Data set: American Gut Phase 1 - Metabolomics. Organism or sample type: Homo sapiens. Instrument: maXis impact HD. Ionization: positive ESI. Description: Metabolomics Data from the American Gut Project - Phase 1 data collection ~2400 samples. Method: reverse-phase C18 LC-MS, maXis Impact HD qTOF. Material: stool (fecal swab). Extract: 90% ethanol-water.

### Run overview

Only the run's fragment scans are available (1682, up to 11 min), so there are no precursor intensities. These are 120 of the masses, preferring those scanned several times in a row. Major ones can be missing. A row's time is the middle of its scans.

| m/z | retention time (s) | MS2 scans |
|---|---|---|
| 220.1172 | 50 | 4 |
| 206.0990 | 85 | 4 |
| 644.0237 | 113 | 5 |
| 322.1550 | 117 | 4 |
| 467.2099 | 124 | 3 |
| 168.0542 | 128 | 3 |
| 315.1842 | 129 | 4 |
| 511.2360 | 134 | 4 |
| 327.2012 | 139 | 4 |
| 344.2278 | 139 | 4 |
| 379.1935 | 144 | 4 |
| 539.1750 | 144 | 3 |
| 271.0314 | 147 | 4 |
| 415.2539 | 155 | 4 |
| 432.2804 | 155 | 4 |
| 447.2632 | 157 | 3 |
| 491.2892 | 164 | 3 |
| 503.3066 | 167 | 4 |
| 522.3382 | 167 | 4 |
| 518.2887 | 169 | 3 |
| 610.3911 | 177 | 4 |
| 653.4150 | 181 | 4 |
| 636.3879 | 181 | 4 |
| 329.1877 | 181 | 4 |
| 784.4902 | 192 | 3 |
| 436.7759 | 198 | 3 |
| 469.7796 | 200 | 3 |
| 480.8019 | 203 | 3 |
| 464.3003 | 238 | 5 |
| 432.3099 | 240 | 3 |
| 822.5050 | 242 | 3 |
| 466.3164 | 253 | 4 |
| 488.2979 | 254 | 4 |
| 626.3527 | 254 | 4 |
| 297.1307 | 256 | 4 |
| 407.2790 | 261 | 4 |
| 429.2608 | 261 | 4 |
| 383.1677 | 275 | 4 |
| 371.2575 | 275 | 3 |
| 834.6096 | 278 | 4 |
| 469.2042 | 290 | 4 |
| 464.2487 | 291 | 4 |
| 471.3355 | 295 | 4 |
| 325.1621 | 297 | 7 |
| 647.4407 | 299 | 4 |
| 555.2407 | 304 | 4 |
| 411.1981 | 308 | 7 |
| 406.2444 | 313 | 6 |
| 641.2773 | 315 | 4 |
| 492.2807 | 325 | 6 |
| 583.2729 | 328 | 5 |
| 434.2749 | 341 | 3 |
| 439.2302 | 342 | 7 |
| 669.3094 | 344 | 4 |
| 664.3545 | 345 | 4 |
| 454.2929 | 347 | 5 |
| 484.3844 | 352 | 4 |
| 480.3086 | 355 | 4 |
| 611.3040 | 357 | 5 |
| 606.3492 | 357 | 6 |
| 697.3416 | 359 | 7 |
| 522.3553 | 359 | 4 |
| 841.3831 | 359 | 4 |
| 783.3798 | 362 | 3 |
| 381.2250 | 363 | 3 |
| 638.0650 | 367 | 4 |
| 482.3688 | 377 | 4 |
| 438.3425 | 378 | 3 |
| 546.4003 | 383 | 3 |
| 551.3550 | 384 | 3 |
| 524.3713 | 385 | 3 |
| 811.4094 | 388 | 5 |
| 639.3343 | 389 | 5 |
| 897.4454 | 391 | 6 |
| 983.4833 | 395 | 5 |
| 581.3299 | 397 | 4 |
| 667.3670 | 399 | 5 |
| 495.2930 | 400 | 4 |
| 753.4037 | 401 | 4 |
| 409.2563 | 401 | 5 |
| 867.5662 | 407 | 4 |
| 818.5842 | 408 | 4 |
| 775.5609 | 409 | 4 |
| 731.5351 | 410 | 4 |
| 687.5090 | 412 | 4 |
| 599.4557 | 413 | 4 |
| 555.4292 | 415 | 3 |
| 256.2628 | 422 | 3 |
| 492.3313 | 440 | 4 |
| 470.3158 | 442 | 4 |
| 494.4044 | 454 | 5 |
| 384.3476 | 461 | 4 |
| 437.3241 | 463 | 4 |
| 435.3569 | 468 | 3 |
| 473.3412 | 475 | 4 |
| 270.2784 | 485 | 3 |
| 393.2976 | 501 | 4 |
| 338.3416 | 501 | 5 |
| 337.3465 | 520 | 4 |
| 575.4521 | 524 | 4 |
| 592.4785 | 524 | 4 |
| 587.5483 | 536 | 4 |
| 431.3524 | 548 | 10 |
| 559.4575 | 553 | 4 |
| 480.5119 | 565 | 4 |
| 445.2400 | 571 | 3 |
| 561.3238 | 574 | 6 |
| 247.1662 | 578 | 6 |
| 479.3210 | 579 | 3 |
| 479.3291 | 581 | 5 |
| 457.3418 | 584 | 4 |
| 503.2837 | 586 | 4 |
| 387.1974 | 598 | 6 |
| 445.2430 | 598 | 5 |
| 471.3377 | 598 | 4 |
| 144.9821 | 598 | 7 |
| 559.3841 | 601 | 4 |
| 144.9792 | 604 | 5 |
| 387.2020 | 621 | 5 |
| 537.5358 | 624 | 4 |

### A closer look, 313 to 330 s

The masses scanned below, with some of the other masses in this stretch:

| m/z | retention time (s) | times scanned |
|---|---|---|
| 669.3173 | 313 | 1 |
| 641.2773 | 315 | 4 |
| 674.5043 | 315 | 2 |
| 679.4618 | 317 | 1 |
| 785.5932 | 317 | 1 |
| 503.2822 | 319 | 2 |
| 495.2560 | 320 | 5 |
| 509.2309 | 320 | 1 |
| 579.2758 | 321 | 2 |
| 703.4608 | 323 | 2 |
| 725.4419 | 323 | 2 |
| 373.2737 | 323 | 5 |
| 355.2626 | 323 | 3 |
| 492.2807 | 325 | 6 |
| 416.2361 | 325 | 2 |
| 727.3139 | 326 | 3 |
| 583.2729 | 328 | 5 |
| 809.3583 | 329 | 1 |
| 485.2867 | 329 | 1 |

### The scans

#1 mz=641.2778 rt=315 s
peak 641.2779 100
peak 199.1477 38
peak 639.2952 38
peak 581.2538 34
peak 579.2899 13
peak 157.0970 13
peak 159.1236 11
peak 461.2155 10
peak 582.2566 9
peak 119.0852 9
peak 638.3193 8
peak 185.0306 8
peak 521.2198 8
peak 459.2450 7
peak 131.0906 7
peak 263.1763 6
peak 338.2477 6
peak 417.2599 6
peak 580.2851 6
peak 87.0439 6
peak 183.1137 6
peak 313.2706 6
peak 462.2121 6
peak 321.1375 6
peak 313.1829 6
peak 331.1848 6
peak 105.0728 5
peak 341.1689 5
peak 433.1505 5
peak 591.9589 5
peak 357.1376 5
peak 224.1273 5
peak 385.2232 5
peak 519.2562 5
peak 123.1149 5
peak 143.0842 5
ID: Ion formula probably C29H46NaO14+. A better scan would help confirm this.

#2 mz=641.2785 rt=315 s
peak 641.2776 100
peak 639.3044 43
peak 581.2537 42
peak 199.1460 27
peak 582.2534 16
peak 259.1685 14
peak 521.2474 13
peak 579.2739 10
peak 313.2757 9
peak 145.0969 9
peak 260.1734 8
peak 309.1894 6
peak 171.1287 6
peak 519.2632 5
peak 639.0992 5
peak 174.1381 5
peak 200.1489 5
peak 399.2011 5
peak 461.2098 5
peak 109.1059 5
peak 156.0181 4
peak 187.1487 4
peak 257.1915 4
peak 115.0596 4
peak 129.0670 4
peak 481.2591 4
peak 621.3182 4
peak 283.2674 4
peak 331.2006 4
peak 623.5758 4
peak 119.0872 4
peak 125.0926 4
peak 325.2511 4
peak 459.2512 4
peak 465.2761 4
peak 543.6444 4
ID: Ion formula probably C29H46NaO14+. A better scan would help confirm this. Confidence 0.70.
Assigned peaks:
- 641.2776 C29H46NaO14+ (precursor)
- 581.2537 C27H42NaO12+ (loss of C2H4O2)
- 579.2739 C28H44NaO11+ (loss of CH2O3)
- 519.2632 C21H43O14+
- 399.2011 C20H31O8+
- 309.1894 C14H29O7+
- 259.1685 C17H23O2+
- 187.1487 C14H19+
- 156.0181 C8H5NaO2+•
- 125.0926 C6H14NaO+

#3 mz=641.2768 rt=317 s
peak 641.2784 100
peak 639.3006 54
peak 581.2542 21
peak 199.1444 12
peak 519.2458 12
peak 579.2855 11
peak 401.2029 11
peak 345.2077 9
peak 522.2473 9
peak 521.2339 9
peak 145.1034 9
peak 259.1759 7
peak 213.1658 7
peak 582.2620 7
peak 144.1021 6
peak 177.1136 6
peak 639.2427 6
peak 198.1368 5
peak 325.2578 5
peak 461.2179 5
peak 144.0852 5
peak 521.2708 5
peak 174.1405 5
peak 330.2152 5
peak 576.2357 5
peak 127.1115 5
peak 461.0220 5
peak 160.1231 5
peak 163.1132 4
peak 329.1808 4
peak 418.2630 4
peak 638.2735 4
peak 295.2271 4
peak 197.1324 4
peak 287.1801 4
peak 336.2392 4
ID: Ion formula probably C29H46NaO14+. A better scan would help confirm this.

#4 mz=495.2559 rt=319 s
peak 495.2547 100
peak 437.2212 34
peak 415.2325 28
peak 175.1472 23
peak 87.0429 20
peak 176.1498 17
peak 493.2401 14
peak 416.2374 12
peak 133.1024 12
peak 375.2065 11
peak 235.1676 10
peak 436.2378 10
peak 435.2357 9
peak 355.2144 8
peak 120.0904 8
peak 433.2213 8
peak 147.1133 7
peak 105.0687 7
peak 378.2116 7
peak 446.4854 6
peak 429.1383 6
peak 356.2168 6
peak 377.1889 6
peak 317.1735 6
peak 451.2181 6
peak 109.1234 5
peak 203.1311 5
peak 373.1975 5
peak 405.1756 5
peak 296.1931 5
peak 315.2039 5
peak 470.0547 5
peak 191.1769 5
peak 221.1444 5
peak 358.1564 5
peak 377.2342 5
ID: Ion formula probably C24H40NaO9+. A better scan would help confirm this.

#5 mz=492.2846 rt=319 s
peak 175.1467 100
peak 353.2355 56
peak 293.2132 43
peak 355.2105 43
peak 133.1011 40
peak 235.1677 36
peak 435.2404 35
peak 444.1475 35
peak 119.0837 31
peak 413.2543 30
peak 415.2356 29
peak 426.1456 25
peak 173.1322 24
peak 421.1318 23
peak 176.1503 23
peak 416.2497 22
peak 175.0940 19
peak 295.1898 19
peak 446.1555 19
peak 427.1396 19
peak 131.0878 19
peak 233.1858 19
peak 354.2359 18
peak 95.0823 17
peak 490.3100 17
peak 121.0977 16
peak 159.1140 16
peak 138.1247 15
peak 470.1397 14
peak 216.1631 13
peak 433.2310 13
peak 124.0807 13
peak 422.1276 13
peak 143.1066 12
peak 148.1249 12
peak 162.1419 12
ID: Ion formula probably C30H36F2N3O+. A better scan would help confirm this.

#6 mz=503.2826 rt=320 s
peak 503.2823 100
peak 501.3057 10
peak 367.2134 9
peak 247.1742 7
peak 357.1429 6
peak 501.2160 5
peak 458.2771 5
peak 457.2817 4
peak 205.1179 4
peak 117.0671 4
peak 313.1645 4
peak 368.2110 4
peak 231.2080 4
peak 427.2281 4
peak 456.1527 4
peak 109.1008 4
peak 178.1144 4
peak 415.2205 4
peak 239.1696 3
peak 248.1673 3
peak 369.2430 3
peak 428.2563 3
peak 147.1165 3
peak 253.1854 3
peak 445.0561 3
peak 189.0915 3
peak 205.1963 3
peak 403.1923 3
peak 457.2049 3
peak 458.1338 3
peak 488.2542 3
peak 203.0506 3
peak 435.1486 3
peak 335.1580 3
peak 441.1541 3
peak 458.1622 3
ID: By mass alone: 147.1165 C11H15+, 109.1008 C8H13+. No confident formula. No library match.

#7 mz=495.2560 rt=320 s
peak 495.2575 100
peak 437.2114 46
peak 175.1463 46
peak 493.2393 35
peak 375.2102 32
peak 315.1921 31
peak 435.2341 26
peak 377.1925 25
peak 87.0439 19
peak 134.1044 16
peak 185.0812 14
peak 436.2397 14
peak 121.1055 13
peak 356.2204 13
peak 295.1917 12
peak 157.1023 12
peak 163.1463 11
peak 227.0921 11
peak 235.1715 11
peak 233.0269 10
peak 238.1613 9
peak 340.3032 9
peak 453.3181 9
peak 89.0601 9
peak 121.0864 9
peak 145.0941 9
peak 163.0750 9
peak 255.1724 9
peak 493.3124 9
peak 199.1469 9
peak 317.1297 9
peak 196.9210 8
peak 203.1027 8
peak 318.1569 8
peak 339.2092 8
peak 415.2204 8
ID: Ion formula probably C24H40NaO9+. A better scan would help confirm this. Confidence 0.80.
Assigned peaks:
- 495.2575 C24H40NaO9+ (precursor)
- 437.2114 C21H34NaO8+ (loss of C3H6O)
- 436.2397 C22H37NaO7+•
- 435.2341 C22H36NaO7+ (loss of C2H4O2)
- 377.1925 C19H30NaO6+
- 356.2204 C19H32O6+•
- 315.1921 C18H28NaO3+
- 233.0269 C6H10NaO8+
- 227.0921 C11H15O5+
- 203.1027 C11H16NaO2+
- 199.1469 C15H19+
- 185.0812 C9H13O4+
- 163.0750 C10H11O2+
- 121.0864 C5H13O3+
- 89.0601 C4H9O2+
- 87.0439 C4H7O2+

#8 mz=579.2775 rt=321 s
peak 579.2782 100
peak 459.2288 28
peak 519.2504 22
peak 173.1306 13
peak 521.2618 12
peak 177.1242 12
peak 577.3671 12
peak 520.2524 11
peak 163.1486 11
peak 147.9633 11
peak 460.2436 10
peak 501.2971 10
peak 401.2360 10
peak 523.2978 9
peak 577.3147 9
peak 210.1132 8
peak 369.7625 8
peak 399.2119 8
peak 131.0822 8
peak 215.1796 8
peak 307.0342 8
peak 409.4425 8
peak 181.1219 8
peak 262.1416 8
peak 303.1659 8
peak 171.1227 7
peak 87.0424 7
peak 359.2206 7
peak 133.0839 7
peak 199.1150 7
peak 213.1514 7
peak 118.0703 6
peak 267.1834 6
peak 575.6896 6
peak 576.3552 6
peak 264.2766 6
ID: Ion formula probably C28H44NaO11+.

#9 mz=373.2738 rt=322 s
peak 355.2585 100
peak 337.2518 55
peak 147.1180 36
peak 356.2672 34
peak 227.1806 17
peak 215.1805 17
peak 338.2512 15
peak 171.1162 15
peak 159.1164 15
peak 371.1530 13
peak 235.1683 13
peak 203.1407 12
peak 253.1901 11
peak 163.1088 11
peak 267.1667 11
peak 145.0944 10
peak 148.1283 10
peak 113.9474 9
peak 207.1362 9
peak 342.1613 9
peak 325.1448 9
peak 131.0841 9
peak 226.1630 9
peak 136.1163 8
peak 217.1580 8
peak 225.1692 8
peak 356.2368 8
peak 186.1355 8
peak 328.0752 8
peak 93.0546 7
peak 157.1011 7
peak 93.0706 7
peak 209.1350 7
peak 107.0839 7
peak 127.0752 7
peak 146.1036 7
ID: Ion formula C24H37O3+; adduct and structure open.

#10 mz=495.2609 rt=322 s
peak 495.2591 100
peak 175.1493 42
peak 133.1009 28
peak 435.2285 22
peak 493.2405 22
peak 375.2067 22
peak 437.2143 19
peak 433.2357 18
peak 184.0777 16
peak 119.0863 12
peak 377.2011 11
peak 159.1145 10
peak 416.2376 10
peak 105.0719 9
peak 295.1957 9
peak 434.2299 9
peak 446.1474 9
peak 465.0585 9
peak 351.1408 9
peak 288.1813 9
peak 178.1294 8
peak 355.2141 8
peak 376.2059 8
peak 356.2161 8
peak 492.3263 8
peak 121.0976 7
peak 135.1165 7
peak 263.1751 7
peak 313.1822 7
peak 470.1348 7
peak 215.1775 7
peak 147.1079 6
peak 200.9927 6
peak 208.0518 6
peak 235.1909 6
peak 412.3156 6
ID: Ion formula probably C26H39O9+. A better scan would help confirm this.

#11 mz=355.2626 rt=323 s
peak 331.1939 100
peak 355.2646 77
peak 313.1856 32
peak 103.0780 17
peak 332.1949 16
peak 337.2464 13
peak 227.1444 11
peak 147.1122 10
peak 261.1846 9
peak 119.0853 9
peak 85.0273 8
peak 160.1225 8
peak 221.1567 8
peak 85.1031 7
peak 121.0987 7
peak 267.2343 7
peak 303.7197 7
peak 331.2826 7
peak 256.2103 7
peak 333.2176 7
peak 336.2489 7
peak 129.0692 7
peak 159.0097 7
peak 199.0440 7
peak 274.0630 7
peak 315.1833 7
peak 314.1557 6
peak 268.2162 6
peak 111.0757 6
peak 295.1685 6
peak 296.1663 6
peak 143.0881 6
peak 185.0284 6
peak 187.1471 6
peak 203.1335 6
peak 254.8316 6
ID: Ion formula C24H35O2+; adduct and structure open. A better scan would help confirm this. Much of the strong signal is not assigned to this ion.

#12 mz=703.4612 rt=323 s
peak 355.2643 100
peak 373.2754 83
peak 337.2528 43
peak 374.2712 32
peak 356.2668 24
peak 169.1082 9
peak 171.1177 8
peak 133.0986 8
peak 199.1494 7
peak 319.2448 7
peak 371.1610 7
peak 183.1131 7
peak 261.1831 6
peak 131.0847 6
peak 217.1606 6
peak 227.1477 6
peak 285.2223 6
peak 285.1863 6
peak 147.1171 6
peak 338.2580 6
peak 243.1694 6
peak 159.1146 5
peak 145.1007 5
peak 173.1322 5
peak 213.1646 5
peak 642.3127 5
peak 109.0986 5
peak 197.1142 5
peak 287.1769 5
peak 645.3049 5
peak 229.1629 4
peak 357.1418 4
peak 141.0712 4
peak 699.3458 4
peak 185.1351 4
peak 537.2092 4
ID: By mass alone: 173.1322 C13H17+, 147.1171 C11H15+, 145.1007 C11H13+, 131.0847 C10H11+. No confident formula. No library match.

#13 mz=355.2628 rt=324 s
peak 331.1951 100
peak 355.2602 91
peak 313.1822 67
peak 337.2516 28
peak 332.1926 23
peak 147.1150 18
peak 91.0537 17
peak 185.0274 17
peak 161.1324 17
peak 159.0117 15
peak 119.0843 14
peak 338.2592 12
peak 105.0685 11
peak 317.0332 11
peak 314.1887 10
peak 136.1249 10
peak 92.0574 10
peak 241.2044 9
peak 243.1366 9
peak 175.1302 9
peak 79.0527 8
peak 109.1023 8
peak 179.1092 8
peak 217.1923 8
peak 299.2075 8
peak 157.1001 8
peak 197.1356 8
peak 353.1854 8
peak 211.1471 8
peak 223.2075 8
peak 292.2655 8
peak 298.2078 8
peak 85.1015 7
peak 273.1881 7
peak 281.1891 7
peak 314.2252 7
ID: Ion formula probably C24H35O2+. Much of the strong signal is not assigned to this ion.

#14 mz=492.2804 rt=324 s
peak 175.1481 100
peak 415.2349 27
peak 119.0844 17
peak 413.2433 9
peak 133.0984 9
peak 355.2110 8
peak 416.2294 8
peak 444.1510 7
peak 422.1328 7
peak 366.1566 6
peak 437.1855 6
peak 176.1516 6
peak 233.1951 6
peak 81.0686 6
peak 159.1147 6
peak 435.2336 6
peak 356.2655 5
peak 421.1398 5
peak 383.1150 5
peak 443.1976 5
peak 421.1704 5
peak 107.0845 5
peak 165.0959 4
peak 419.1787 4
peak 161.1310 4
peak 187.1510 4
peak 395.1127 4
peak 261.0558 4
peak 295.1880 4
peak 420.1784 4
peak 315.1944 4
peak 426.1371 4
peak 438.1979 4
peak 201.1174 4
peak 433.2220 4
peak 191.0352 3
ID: C23H42NO10+; most likely C23H38O10 as [M+NH4]+. No structure assigned. A better scan would help confirm this. Confidence 0.87.
Assigned peaks:
- 416.2294 C20H34NO8+ (loss of C3H8O2)
- 355.2110 C19H31O6+
- 295.1880 C17H27O4+
- 175.1481 C13H19+
- 119.0844 C9H11+
- 107.0845 C8H11+

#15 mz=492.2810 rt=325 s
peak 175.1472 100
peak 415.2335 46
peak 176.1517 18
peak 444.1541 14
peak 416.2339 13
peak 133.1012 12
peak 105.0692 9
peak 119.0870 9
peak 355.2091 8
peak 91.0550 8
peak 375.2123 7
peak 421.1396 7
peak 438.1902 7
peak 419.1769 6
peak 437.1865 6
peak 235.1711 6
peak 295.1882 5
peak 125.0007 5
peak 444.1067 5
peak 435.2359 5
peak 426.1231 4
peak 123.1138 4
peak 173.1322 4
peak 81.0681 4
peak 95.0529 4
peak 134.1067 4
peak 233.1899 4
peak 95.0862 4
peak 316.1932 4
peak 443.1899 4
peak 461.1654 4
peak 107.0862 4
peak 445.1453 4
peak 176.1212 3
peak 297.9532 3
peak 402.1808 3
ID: C23H42NO10+; most likely C23H38O10 as [M+NH4]+. No structure assigned. A better scan would help confirm this. Confidence 0.87.
Assigned peaks:
- 415.2335 C21H35O8+ (loss of C2H7NO2)
- 355.2091 C19H31O6+
- 295.1882 C17H27O4+
- 233.1899 C16H25O+
- 175.1472 C13H19+
- 173.1322 C13H17+
- 133.1012 C10H13+
- 105.0692 C8H9+
- 91.0550 C7H7+

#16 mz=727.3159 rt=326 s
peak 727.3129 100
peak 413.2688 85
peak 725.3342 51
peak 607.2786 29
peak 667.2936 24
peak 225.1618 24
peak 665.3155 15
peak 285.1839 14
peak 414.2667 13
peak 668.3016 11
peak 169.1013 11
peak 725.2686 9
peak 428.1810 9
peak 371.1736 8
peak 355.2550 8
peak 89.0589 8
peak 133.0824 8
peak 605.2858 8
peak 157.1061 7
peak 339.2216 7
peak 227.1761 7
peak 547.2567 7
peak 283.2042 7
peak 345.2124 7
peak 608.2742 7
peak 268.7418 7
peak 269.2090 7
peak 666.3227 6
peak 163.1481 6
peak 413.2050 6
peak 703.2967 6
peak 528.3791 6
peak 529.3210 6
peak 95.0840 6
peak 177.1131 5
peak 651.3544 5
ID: Ion formula probably C33H52NaO16+. A better scan would help confirm this. Confidence 0.71.
Assigned peaks:
- 727.3129 C33H52NaO16+ (precursor)
- 665.3155 C32H50NaO13+ (loss of CH2O3)
- 547.2567 C22H43O15+
- 428.1810 C22H29NaO7+•
- 413.2688 C26H37O4+
- 285.1839 C19H25O2+
- 169.1013 C13H13+
- 163.1481 C12H19+
- 89.0589 C4H9O2+

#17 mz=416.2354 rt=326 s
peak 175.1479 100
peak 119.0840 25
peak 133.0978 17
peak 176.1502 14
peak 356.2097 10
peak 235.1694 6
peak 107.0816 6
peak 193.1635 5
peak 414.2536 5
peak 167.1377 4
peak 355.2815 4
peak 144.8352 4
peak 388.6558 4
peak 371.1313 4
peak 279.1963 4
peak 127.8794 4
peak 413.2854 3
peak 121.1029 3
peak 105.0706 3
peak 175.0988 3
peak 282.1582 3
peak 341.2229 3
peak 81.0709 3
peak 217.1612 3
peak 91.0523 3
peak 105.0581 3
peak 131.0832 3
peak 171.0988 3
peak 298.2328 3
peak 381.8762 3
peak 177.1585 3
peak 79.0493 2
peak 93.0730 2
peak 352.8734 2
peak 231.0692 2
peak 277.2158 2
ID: Ion formula probably C23H34N3O2S+. A better scan would help confirm this. Confidence 0.81.
Candidates for C23H33N3O2S [M+H]+, with the chance of each:
- Cc1cc(C(C)(C)C)cc(C)c1CN1CCN(c2ccc(S(N)(=O)=O)cc2)CC1 0.10
- other 0.90
Assigned peaks:
- 235.1694 C15H23O2+
- 175.1479 C13H19+
- 133.0978 C5H13N2O2+
- 107.0816 C3H11N2O2+

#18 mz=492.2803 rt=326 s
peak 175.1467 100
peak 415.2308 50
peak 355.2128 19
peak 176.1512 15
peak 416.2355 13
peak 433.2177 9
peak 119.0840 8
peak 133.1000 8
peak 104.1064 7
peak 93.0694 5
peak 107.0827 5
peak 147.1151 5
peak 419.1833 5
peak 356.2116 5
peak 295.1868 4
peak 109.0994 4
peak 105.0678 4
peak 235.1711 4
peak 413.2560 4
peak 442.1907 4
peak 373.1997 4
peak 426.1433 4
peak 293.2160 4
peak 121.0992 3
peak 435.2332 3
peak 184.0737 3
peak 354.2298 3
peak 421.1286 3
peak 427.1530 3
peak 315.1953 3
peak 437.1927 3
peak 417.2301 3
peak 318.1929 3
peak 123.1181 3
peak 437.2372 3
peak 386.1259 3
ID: C23H42NO10+; most likely C23H38O10 as [M+NH4]+. No structure assigned. A better scan would help confirm this. Confidence 0.87.
Assigned peaks:
- 415.2308 C21H35O8+ (loss of C2H7NO2)
- 175.1467 C13H19+
- 133.1000 C10H13+
- 93.0694 C7H9+

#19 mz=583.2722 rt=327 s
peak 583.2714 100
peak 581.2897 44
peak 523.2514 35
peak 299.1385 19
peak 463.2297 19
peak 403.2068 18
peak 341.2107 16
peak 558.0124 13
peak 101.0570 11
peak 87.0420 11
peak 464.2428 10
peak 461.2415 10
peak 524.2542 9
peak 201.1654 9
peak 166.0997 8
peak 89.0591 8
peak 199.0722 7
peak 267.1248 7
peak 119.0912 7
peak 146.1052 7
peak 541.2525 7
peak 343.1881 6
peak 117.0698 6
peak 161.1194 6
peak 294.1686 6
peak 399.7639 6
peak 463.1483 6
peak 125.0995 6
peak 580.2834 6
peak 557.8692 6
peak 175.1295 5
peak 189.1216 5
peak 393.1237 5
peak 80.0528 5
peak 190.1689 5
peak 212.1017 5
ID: Ion formula probably C27H44NaO12+. A better scan would help confirm this.

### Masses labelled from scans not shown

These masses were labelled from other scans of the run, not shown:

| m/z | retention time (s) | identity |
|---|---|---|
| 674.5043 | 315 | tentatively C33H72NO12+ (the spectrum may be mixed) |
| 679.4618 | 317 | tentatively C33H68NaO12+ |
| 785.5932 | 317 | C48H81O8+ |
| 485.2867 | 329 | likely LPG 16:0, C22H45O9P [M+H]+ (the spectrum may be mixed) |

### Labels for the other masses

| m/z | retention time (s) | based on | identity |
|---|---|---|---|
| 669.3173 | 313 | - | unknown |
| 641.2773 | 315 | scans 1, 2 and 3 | tentatively C29H46NaO14+ |
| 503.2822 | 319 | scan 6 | unknown |
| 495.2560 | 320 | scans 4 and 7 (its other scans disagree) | tentatively C24H40NaO9+ |
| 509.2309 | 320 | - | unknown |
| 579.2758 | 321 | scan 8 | tentatively C28H44NaO11+ |
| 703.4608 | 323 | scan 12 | unknown |
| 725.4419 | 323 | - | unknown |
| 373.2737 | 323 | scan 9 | probably C24H37O3+ |
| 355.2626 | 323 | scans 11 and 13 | probably C24H35O2+ (the spectrum may be mixed) |
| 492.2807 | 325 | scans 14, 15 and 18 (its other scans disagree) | probably C23H38O10 [M+NH4]+ |
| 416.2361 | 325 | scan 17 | tentatively C23H34N3O2S+ |
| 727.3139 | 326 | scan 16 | tentatively C33H52NaO16+ |
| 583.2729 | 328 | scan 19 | tentatively C27H44NaO12+ |
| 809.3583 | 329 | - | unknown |